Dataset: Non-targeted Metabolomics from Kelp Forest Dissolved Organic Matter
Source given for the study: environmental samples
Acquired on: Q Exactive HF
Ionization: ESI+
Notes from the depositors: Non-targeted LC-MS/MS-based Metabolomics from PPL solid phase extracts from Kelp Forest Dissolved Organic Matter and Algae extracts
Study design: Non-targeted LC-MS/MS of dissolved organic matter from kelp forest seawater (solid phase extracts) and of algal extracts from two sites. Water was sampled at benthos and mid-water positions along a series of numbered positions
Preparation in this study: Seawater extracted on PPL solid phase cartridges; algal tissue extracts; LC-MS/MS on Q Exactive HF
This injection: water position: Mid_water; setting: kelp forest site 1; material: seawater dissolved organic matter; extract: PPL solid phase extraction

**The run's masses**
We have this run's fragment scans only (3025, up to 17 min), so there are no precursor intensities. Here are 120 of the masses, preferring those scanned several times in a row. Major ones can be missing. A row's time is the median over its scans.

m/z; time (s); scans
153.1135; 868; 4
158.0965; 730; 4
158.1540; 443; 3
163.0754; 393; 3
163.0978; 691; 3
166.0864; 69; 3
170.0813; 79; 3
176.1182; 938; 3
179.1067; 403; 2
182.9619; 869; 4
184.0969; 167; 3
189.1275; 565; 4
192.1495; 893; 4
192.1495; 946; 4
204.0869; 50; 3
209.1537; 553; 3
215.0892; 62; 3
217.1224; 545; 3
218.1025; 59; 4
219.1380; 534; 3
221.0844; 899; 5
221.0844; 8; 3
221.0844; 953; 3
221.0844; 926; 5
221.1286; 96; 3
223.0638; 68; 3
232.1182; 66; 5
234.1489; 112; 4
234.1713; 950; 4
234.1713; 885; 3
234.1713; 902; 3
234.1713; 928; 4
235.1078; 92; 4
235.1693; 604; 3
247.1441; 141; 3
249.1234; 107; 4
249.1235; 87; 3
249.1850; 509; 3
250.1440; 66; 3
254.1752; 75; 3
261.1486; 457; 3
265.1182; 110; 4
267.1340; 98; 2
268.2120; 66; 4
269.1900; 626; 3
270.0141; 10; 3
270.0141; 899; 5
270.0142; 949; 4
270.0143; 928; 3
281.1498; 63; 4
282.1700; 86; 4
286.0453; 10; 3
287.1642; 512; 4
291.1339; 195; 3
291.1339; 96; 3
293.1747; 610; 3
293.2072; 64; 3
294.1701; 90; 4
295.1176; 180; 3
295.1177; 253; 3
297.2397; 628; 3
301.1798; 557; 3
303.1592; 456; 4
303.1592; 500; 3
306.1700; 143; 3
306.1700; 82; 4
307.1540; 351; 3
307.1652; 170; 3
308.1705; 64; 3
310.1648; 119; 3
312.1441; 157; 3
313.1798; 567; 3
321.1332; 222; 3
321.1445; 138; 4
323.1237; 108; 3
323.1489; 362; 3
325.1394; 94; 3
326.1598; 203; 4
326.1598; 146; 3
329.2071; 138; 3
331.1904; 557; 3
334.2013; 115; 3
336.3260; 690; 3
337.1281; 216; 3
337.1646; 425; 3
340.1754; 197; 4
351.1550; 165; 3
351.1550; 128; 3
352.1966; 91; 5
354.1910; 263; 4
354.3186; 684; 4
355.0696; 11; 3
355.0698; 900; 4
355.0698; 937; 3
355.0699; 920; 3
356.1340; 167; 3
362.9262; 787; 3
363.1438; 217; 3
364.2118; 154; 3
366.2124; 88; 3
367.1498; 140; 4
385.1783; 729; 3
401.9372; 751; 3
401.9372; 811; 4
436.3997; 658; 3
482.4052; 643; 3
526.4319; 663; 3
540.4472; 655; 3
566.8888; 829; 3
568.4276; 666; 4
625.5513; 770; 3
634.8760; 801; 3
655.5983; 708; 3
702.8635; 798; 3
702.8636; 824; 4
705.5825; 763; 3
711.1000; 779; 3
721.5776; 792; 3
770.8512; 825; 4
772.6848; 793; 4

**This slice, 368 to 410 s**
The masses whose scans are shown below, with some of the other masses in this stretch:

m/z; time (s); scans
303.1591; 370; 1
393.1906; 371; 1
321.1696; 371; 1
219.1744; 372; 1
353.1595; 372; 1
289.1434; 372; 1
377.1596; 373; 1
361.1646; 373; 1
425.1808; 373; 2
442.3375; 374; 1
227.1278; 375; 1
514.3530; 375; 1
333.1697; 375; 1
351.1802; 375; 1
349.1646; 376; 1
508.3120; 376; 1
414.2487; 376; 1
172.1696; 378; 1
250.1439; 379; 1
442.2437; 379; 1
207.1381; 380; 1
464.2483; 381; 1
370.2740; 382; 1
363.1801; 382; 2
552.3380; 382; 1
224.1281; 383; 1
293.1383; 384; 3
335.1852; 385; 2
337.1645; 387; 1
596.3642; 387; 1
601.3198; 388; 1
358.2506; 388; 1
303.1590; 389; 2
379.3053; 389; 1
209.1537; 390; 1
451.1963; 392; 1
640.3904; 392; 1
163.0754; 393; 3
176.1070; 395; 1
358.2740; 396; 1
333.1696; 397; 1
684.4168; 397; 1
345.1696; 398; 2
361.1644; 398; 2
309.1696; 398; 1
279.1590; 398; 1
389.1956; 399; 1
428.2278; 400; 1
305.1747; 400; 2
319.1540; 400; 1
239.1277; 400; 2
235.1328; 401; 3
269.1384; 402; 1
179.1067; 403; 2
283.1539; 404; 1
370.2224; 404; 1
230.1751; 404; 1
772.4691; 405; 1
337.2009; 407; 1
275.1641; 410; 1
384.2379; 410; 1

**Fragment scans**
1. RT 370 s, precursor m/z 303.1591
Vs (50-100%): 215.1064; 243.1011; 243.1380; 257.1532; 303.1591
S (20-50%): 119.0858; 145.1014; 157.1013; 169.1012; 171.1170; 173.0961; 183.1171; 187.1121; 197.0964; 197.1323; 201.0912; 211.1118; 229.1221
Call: Composition C18H23O4+; not identified further.
Fragment ions:
  303.1591 C18H23O4+ (precursor)
  243.1380 C16H19O2+
  229.1221 C15H17O2+
  215.1064 C14H15O2+
  211.1118 C15H15O+
  201.0912 C13H13O2+
  197.1323 C15H17+
  197.0964 C14H13O+
  187.1121 C13H15O+
  183.1171 C14H15+
  173.0961 C12H13O+
  171.1170 C13H15+
  169.1012 C13H13+
  157.1013 C12H13+
  145.1014 C11H13+
  119.0858 C9H11+

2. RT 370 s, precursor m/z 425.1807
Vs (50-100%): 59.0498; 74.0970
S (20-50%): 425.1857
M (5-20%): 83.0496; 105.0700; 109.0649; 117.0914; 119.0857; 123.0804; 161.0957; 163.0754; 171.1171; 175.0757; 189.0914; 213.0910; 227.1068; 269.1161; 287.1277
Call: Ion formula probably C21H29O9+.
Fragment ions:
  425.1857 C21H29O9+ (precursor)
  287.1277 C17H19O4+
  227.1068 C15H15O2+
  213.0910 C14H13O2+
  189.0914 C12H13O2+
  175.0757 C11H11O2+
  171.1171 C13H15+
  163.0754 C10H11O2+
  161.0957 C11H13O+
  123.0804 C8H11O+
  119.0857 C9H11+
  117.0914 C6H13O2+
  109.0649 C7H9O+
  105.0700 C8H9+
  83.0496 C5H7O+
  59.0498 C3H7O+

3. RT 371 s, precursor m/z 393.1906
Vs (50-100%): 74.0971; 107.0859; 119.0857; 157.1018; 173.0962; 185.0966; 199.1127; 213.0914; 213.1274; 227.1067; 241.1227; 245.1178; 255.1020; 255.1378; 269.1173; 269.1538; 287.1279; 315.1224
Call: Ion formula probably C21H29O7+. This scan alone may not settle the call.
Fragment ions:
  287.1279 C17H19O4+
  269.1538 C18H21O2+
  255.1378 C17H19O2+
  245.1178 C15H17O3+
  241.1227 C16H17O2+
  227.1067 C15H15O2+
  213.1274 C15H17O+
  213.0914 C14H13O2+
  199.1127 C14H15O+
  185.0966 C13H13O+
  173.0962 C12H13O+
  157.1018 C12H13+
  119.0857 C9H11+
  107.0859 C8H11+

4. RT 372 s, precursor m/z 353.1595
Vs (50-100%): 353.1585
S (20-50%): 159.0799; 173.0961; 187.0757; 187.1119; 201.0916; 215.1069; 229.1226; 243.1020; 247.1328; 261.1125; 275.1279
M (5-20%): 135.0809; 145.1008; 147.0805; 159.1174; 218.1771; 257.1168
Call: Ion formula probably C18H25O7+.
Fragment ions:
  353.1585 C18H25O7+ (precursor)
  275.1279 C16H19O4+
  261.1125 C15H17O4+
  247.1328 C15H19O3+
  243.1020 C15H15O3+
  229.1226 C15H17O2+
  215.1069 C14H15O2+
  201.0916 C13H13O2+
  187.1119 C13H15O+
  187.0757 C12H11O2+
  173.0961 C12H13O+
  159.1174 C12H15+
  159.0799 C11H11O+
  147.0805 C10H11O+
  145.1008 C11H13+
  135.0809 C9H11O+

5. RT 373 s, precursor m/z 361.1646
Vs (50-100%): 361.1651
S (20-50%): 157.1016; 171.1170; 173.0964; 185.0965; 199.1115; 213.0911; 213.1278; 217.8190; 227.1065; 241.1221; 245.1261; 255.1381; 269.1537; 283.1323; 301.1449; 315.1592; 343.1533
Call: Likely formula C20H24O6 ([M+H]+, ion C20H25O6+).
Fragment ions:
  361.1651 C20H25O6+ (precursor)
  315.1592 C19H23O4+
  301.1449 C18H21O4+
  269.1537 C18H21O2+
  255.1381 C17H19O2+
  241.1221 C16H17O2+
  227.1065 C15H15O2+
  213.1278 C15H17O+
  213.0911 C14H13O2+
  199.1115 C14H15O+
  185.0965 C13H13O+
  173.0964 C12H13O+
  171.1170 C13H15+
  157.1016 C12H13+

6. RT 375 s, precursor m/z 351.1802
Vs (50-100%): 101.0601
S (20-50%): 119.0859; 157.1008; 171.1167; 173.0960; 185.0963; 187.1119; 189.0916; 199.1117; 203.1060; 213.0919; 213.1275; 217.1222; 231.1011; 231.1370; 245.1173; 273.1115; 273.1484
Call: Likely formula C19H26O6 ([M+H]+, ion C19H27O6+).
Fragment ions:
  273.1484 C17H21O3+
  245.1173 C15H17O3+
  217.1222 C14H17O2+
  213.1275 C15H17O+
  199.1117 C14H15O+
  189.0916 C12H13O2+
  187.1119 C13H15O+
  185.0963 C13H13O+
  173.0960 C12H13O+
  171.1167 C13H15+
  157.1008 C12H13+
  119.0859 C9H11+
  101.0601 C5H9O2+

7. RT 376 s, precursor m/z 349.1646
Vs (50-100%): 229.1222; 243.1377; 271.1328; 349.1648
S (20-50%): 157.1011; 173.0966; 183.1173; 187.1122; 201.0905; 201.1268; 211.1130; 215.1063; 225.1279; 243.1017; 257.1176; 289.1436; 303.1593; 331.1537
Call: Likely formula C19H24O6 ([M+H]+, ion C19H25O6+).
Fragment ions:
  349.1648 C19H25O6+ (precursor)
  303.1593 C18H23O4+
  289.1436 C17H21O4+
  271.1328 C17H19O3+
  257.1176 C16H17O3+
  243.1377 C16H19O2+
  243.1017 C15H15O3+
  229.1222 C15H17O2+
  225.1279 C16H17O+
  215.1063 C14H15O2+
  211.1130 C15H15O+
  187.1122 C13H15O+
  183.1173 C14H15+
  173.0966 C12H13O+
  157.1011 C12H13+

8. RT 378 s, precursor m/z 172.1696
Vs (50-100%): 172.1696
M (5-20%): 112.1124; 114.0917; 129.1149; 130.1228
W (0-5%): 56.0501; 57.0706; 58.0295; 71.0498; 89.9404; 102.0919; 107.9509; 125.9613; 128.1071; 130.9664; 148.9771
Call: [M+H]+ of C10H21NO; best candidate, uncertain: WS-23, CNC(=O)C(C)(C(C)C)C(C)C.
Ranked candidates for C10H21NO [M+H]+:
  WS-23, CNC(=O)C(C)(C(C)C)C(C)C (55%)
  something else (45%)
Fragment ions:
  172.1696 C10H22NO+ (precursor)
  130.1228 C7H16NO+
  128.1071 C7H14NO+
  114.0917 C6H12NO+
  112.1124 C7H14N+
  102.0919 C5H12NO+
  71.0498 C4H7O+
  58.0295 C2H4NO+
  57.0706 C4H9+
  56.0501 C3H6N+

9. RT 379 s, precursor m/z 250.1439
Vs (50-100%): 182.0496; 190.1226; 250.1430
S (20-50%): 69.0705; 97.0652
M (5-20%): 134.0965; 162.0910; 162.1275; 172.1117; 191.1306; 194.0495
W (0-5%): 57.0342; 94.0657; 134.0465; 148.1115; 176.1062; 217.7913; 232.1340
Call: Composition C14H20NO3+; not identified further.
Fragment ions:
  250.1430 C14H20NO3+ (precursor)
  232.1340 C14H18NO2+
  191.1306 C12H17NO+•
  190.1226 C12H16NO+
  172.1117 C12H14N+
  162.1275 C11H16N+
  162.0910 C10H12NO+
  134.0965 C9H12N+
  97.0652 C6H9O+
  94.0657 C6H8N+
  69.0705 C5H9+
  57.0342 C3H5O+

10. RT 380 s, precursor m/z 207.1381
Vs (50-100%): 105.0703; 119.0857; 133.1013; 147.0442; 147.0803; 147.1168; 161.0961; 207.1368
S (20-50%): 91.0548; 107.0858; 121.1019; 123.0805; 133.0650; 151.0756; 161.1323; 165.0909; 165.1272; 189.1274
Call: Precursor loses H2O to 189.1274, CH2O2 to 161.1323, C2H6O to 161.0961, C2H4O2 to 147.1168. Ranked ion formulas (unconfirmed): C13H19O2+, score 0.90. Under C13H19O2+: assigned ions: 189.1274 C13H17O+, 165.1272 C11H17O+, 165.0909 C10H13O2+, 161.1323 C12H17+, 161.0961 C11H13O+, 151.0756 C9H11O2+, 147.1168 C11H15+, 147.0803 C10H11O+, 133.1013 C10H13+, 133.0650 C9H9O+, 123.0805 C8H11O+, 121.1019 C9H13+, 119.0857 C9H11+, 107.0858 C8H11+, 105.0703 C8H9+, 91.0548 C7H7+. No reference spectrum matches.

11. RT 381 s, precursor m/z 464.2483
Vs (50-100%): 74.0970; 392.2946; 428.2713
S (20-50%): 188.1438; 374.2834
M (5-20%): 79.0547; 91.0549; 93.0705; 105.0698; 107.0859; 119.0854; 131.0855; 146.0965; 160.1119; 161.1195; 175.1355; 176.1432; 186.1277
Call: Low-mass fragments fit 146.0965 C10H12N+, 131.0855 C10H11+, 119.0854 C9H11+, 107.0859 C8H11+, 105.0698 C8H9+, 93.0705 C7H9+, 91.0549 C7H7+, 79.0547 C6H7+, 74.0970 C4H12N+. No formula scored well. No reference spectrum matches.

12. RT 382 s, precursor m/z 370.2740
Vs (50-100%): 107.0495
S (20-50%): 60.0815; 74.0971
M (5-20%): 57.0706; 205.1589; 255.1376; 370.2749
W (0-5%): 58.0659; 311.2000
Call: Ranked ion formulas (unconfirmed): C24H36NO2+, score 0.77. If right, neutral C24H35NO2, [M+H]+. Under C24H36NO2+: fragments: 255.1376 C17H19O2+, 205.1589 C14H21O+, 107.0495 C7H7O+, 74.0971 C4H12N+, 60.0815 C3H10N+, 58.0659 C3H8N+, 57.0706 C4H9+. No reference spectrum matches.

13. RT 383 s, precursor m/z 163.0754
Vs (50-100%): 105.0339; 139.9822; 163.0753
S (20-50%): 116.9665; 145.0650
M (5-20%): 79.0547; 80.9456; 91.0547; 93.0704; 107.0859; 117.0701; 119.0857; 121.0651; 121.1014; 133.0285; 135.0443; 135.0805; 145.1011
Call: Likely formula C10H10O2 ([M+H]+, ion C10H11O2+).
Ranked candidates for C10H10O2 [M+H]+:
  Benzoylacetone, CC(=O)CC(=O)c1ccccc1 (6%)
  4-oxo-4-phenylbutanal, O=CCCC(=O)c1ccccc1 (3%)
  Allyl benzoate, C=CCOC(=O)c1ccccc1 (3%)
  something else (88%)
Fragment ions:
  163.0753 C10H11O2+ (precursor)
  145.0650 C10H9O+
  135.0805 C9H11O+
  135.0443 C8H7O2+
  133.0285 C8H5O2+
  121.0651 C8H9O+
  119.0857 C9H11+
  117.0701 C9H9+
  107.0859 C8H11+
  105.0339 C7H5O+
  93.0704 C7H9+
  91.0547 C7H7+
  79.0547 C6H7+

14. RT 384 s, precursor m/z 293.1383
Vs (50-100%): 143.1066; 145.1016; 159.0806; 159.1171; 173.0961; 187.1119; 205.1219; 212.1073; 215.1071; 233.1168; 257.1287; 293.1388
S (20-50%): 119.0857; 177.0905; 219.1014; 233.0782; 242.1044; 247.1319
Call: Composition C16H21O5+; not identified further.
Fragment ions:
  293.1388 C16H21O5+ (precursor)
  219.1014 C13H15O3+
  215.1071 C14H15O2+
  205.1219 C13H17O2+
  187.1119 C13H15O+
  177.0905 C11H13O2+
  173.0961 C12H13O+
  159.1171 C12H15+
  159.0806 C11H11O+
  145.1016 C11H13+
  143.1066 C8H15O2+
  119.0857 C9H11+

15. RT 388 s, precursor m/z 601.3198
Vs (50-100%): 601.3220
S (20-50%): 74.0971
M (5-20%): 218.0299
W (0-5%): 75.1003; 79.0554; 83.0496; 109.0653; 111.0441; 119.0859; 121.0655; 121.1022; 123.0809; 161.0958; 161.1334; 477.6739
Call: Composition C28H50NaO12+; not identified further. This ion alone may not settle the call.

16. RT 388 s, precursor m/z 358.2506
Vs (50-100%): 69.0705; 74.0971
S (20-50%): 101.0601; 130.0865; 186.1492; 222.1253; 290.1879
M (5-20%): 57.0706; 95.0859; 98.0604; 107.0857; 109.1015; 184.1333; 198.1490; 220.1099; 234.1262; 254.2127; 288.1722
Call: Probably not a sample metabolite as such: calcium adduct ion, CaC17H38N2O3+.

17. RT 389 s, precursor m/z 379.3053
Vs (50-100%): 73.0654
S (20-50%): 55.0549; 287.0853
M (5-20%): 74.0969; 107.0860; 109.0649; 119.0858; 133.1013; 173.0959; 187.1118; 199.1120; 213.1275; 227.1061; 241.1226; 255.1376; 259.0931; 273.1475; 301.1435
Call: Ion formula probably C20H43O6+.

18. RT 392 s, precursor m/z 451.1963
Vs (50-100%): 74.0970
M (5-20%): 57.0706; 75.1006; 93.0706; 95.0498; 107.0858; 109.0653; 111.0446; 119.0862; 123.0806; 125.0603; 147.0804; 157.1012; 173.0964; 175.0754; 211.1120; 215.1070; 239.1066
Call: Ion formula probably C23H31O9+.
Fragment ions:
  239.1066 C16H15O2+
  215.1070 C14H15O2+
  211.1120 C15H15O+
  175.0754 C11H11O2+
  173.0964 C12H13O+
  157.1012 C12H13+
  147.0804 C10H11O+
  125.0603 C7H9O2+
  123.0806 C8H11O+
  119.0862 C9H11+
  111.0446 C6H7O2+
  109.0653 C7H9O+
  107.0858 C8H11+
  95.0498 C6H7O+
  93.0706 C7H9+
  57.0706 C4H9+

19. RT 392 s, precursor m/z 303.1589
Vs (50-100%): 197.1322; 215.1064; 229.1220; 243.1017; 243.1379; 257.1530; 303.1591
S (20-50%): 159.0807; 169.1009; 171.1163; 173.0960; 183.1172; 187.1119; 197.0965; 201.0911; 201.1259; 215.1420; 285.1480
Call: Composition C18H23O4+; not identified further.
Fragment ions:
  303.1591 C18H23O4+ (precursor)
  243.1379 C16H19O2+
  243.1017 C15H15O3+
  229.1220 C15H17O2+
  215.1064 C14H15O2+
  201.0911 C13H13O2+
  197.1322 C15H17+
  197.0965 C14H13O+
  187.1119 C13H15O+
  183.1172 C14H15+
  173.0960 C12H13O+
  169.1009 C13H13+
  159.0807 C11H11O+

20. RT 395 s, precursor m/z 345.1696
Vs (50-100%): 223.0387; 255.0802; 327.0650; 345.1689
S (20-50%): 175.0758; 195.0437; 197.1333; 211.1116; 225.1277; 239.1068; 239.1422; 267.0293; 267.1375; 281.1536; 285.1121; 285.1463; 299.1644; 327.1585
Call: Likely formula C20H24O5 ([M+H]+, ion C20H25O5+).
Fragment ions:
  345.1689 C20H25O5+ (precursor)
  299.1644 C19H23O3+
  285.1121 C17H17O4+
  281.1536 C19H21O2+
  239.1068 C16H15O2+
  225.1277 C16H17O+
  211.1116 C15H15O+
  197.1333 C15H17+
  175.0758 C11H11O2+

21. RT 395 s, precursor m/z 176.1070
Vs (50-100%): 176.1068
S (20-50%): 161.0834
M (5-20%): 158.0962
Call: Likely formula C11H13NO ([M+H]+, ion C11H14NO+).
Ranked candidates for C11H13NO [M+H]+:
  P-Dimethylaminocinnamaldehyde, CN(C)c1ccc(C=CC=O)cc1 (24%)
  2,4,7-trimethyl-1H-indol-6-ol, Cc1cc2c(C)cc(O)c(C)c2[nH]1 (4%)
  something else (72%)
Fragment ions:
  176.1068 C11H14NO+ (precursor)
  161.0834 C10H11NO+•
  158.0962 C11H12N+

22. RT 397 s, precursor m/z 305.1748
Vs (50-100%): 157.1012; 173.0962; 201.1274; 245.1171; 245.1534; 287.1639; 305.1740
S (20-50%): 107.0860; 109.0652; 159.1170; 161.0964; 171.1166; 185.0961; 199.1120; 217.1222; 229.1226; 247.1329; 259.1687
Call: Composition C18H25O4+; not identified further.
Fragment ions:
  305.1740 C18H25O4+ (precursor)
  247.1329 C15H19O3+
  245.1534 C16H21O2+
  245.1171 C15H17O3+
  229.1226 C15H17O2+
  217.1222 C14H17O2+
  201.1274 C14H17O+
  199.1120 C14H15O+
  185.0961 C13H13O+
  173.0962 C12H13O+
  171.1166 C13H15+
  161.0964 C11H13O+
  159.1170 C12H15+
  157.1012 C12H13+
  109.0652 C7H9O+
  107.0860 C8H11+

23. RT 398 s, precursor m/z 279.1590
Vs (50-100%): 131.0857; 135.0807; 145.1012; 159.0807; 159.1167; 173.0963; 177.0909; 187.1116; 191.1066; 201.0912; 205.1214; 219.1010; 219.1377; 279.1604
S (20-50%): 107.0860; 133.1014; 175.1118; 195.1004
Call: Likely formula C16H22O4 ([M+H]+, ion C16H23O4+).
Fragment ions:
  279.1604 C16H23O4+ (precursor)
  219.1377 C14H19O2+
  201.0912 C13H13O2+
  191.1066 C12H15O2+
  187.1116 C13H15O+
  177.0909 C11H13O2+
  175.1118 C12H15O+
  173.0963 C12H13O+
  159.1167 C12H15+
  159.0807 C11H11O+
  145.1012 C11H13+
  135.0807 C9H11O+
  133.1014 C10H13+
  131.0857 C10H11+
  107.0860 C8H11+

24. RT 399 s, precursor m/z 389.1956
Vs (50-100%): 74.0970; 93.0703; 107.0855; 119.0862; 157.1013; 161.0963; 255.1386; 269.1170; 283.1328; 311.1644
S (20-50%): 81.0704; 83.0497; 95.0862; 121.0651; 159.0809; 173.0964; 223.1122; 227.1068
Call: Ion formula probably C22H29O6+.
Fragment ions:
  311.1644 C20H23O3+
  283.1328 C18H19O3+
  269.1170 C17H17O3+
  255.1386 C17H19O2+
  227.1068 C15H15O2+
  223.1122 C16H15O+
  173.0964 C12H13O+
  161.0963 C11H13O+
  159.0809 C11H11O+
  157.1013 C12H13+
  121.0651 C8H9O+
  119.0862 C9H11+
  107.0855 C8H11+
  95.0862 C7H11+
  93.0703 C7H9+
  83.0497 C5H7O+
  81.0704 C6H9+

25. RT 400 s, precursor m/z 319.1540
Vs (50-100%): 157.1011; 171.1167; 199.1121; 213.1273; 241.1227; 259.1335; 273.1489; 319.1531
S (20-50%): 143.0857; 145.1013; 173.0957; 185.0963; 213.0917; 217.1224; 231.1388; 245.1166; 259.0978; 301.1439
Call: Likely formula C18H22O5 ([M+H]+, ion C18H23O5+).
Fragment ions:
  319.1531 C18H23O5+ (precursor)
  301.1439 C18H21O4+
  273.1489 C17H21O3+
  259.1335 C16H19O3+
  259.0978 C15H15O4+
  241.1227 C16H17O2+
  231.1388 C15H19O2+
  217.1224 C14H17O2+
  213.1273 C15H17O+
  213.0917 C14H13O2+
  199.1121 C14H15O+
  185.0963 C13H13O+
  173.0957 C12H13O+
  171.1167 C13H15+
  157.1011 C12H13+
  145.1013 C11H13+
  143.0857 C11H11+

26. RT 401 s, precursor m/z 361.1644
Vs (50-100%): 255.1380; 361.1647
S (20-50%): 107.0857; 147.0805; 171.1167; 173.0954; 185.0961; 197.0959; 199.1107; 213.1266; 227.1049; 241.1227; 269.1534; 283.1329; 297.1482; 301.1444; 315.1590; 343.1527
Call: Likely formula C20H24O6 ([M+H]+, ion C20H25O6+).
Fragment ions:
  361.1647 C20H25O6+ (precursor)
  315.1590 C19H23O4+
  301.1444 C18H21O4+
  283.1329 C18H19O3+
  269.1534 C18H21O2+
  255.1380 C17H19O2+
  241.1227 C16H17O2+
  197.0959 C14H13O+
  185.0961 C13H13O+
  171.1167 C13H15+
  147.0805 C10H11O+
  107.0857 C8H11+

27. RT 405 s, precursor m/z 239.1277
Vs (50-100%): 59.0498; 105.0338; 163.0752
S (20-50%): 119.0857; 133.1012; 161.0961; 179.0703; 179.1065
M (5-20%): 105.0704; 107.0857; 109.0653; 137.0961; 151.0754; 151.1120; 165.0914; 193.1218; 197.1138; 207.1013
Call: Likely formula C13H18O4 ([M+H]+, ion C13H19O4+).
Fragment ions:
  207.1013 C12H15O3+
  193.1218 C12H17O2+
  179.1065 C11H15O2+
  179.0703 C10H11O3+
  165.0914 C10H13O2+
  163.0752 C10H11O2+
  161.0961 C11H13O+
  151.1120 C10H15O+
  151.0754 C9H11O2+
  137.0961 C9H13O+
  133.1012 C10H13+
  119.0857 C9H11+
  109.0653 C7H9O+
  107.0857 C8H11+
  105.0704 C8H9+
  105.0338 C7H5O+
  59.0498 C3H7O+

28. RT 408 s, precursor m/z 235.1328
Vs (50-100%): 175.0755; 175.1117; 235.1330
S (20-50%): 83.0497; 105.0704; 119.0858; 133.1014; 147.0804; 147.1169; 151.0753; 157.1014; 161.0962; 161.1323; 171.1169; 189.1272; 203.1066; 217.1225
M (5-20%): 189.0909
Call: Likely formula C14H18O3 ([M+H]+, ion C14H19O3+).
Fragment ions:
  235.1330 C14H19O3+ (precursor)
  217.1225 C14H17O2+
  203.1066 C13H15O2+
  189.1272 C13H17O+
  189.0909 C12H13O2+
  175.1117 C12H15O+
  175.0755 C11H11O2+
  171.1169 C13H15+
  161.1323 C12H17+
  161.0962 C11H13O+
  157.1014 C12H13+
  151.0753 C9H11O2+
  147.1169 C11H15+
  147.0804 C10H11O+
  133.1014 C10H13+
  119.0858 C9H11+
  105.0704 C8H9+
  83.0497 C5H7O+

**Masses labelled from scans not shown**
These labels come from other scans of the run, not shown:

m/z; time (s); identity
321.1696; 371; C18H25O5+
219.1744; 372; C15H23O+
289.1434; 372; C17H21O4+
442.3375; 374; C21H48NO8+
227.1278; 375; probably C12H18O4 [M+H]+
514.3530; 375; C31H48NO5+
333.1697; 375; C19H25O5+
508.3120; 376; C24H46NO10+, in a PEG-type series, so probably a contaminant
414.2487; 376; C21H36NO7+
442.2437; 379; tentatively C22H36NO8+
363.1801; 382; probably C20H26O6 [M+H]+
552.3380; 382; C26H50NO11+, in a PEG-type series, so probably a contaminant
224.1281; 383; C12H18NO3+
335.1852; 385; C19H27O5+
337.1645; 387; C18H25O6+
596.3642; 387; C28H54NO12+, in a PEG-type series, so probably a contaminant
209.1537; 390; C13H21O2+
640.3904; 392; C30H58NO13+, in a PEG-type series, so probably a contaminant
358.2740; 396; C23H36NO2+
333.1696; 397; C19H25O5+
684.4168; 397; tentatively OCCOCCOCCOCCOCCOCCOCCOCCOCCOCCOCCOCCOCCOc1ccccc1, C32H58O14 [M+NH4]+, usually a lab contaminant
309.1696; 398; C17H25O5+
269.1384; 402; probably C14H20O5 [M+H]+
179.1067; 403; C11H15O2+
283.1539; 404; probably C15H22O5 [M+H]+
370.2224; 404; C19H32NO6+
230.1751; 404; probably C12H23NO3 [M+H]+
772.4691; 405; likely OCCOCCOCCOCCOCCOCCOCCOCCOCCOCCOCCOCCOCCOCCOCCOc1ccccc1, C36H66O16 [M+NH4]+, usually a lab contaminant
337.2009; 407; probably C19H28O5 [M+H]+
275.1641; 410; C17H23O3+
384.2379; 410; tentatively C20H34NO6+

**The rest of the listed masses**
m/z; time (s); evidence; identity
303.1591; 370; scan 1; C18H23O4+
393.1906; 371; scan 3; tentatively C21H29O7+
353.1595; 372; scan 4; tentatively C18H25O7+
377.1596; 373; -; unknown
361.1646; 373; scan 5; probably C20H24O6 [M+H]+
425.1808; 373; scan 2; tentatively C21H29O9+
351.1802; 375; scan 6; probably C19H26O6 [M+H]+
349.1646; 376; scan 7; probably C19H24O6 [M+H]+
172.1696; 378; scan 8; tentatively WS-23, C10H21NO [M+H]+, usually a lab contaminant
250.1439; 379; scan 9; C14H20NO3+
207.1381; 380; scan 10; unknown
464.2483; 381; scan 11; unknown
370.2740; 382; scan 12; unknown
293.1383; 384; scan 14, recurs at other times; C16H21O5+ (perhaps background, or a peak's tail)
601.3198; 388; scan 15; probably C28H50NaO12+
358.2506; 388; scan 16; probably a calcium adduct ion
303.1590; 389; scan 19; C18H23O4+
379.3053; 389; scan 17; tentatively C20H43O6+
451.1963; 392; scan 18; tentatively C23H31O9+
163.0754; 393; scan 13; probably C10H10O2 [M+H]+
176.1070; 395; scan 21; probably C11H13NO [M+H]+
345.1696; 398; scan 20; probably C20H24O5 [M+H]+
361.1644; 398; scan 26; probably C20H24O6 [M+H]+
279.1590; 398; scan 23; probably C16H22O4 [M+H]+
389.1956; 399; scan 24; tentatively C22H29O6+
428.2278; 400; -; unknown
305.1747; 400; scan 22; C18H25O4+
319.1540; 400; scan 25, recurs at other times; probably C18H22O5 [M+H]+ (perhaps background, or a peak's tail)
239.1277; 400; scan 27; probably C13H18O4 [M+H]+
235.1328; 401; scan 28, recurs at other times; probably C14H18O3 [M+H]+ (perhaps background, or a peak's tail)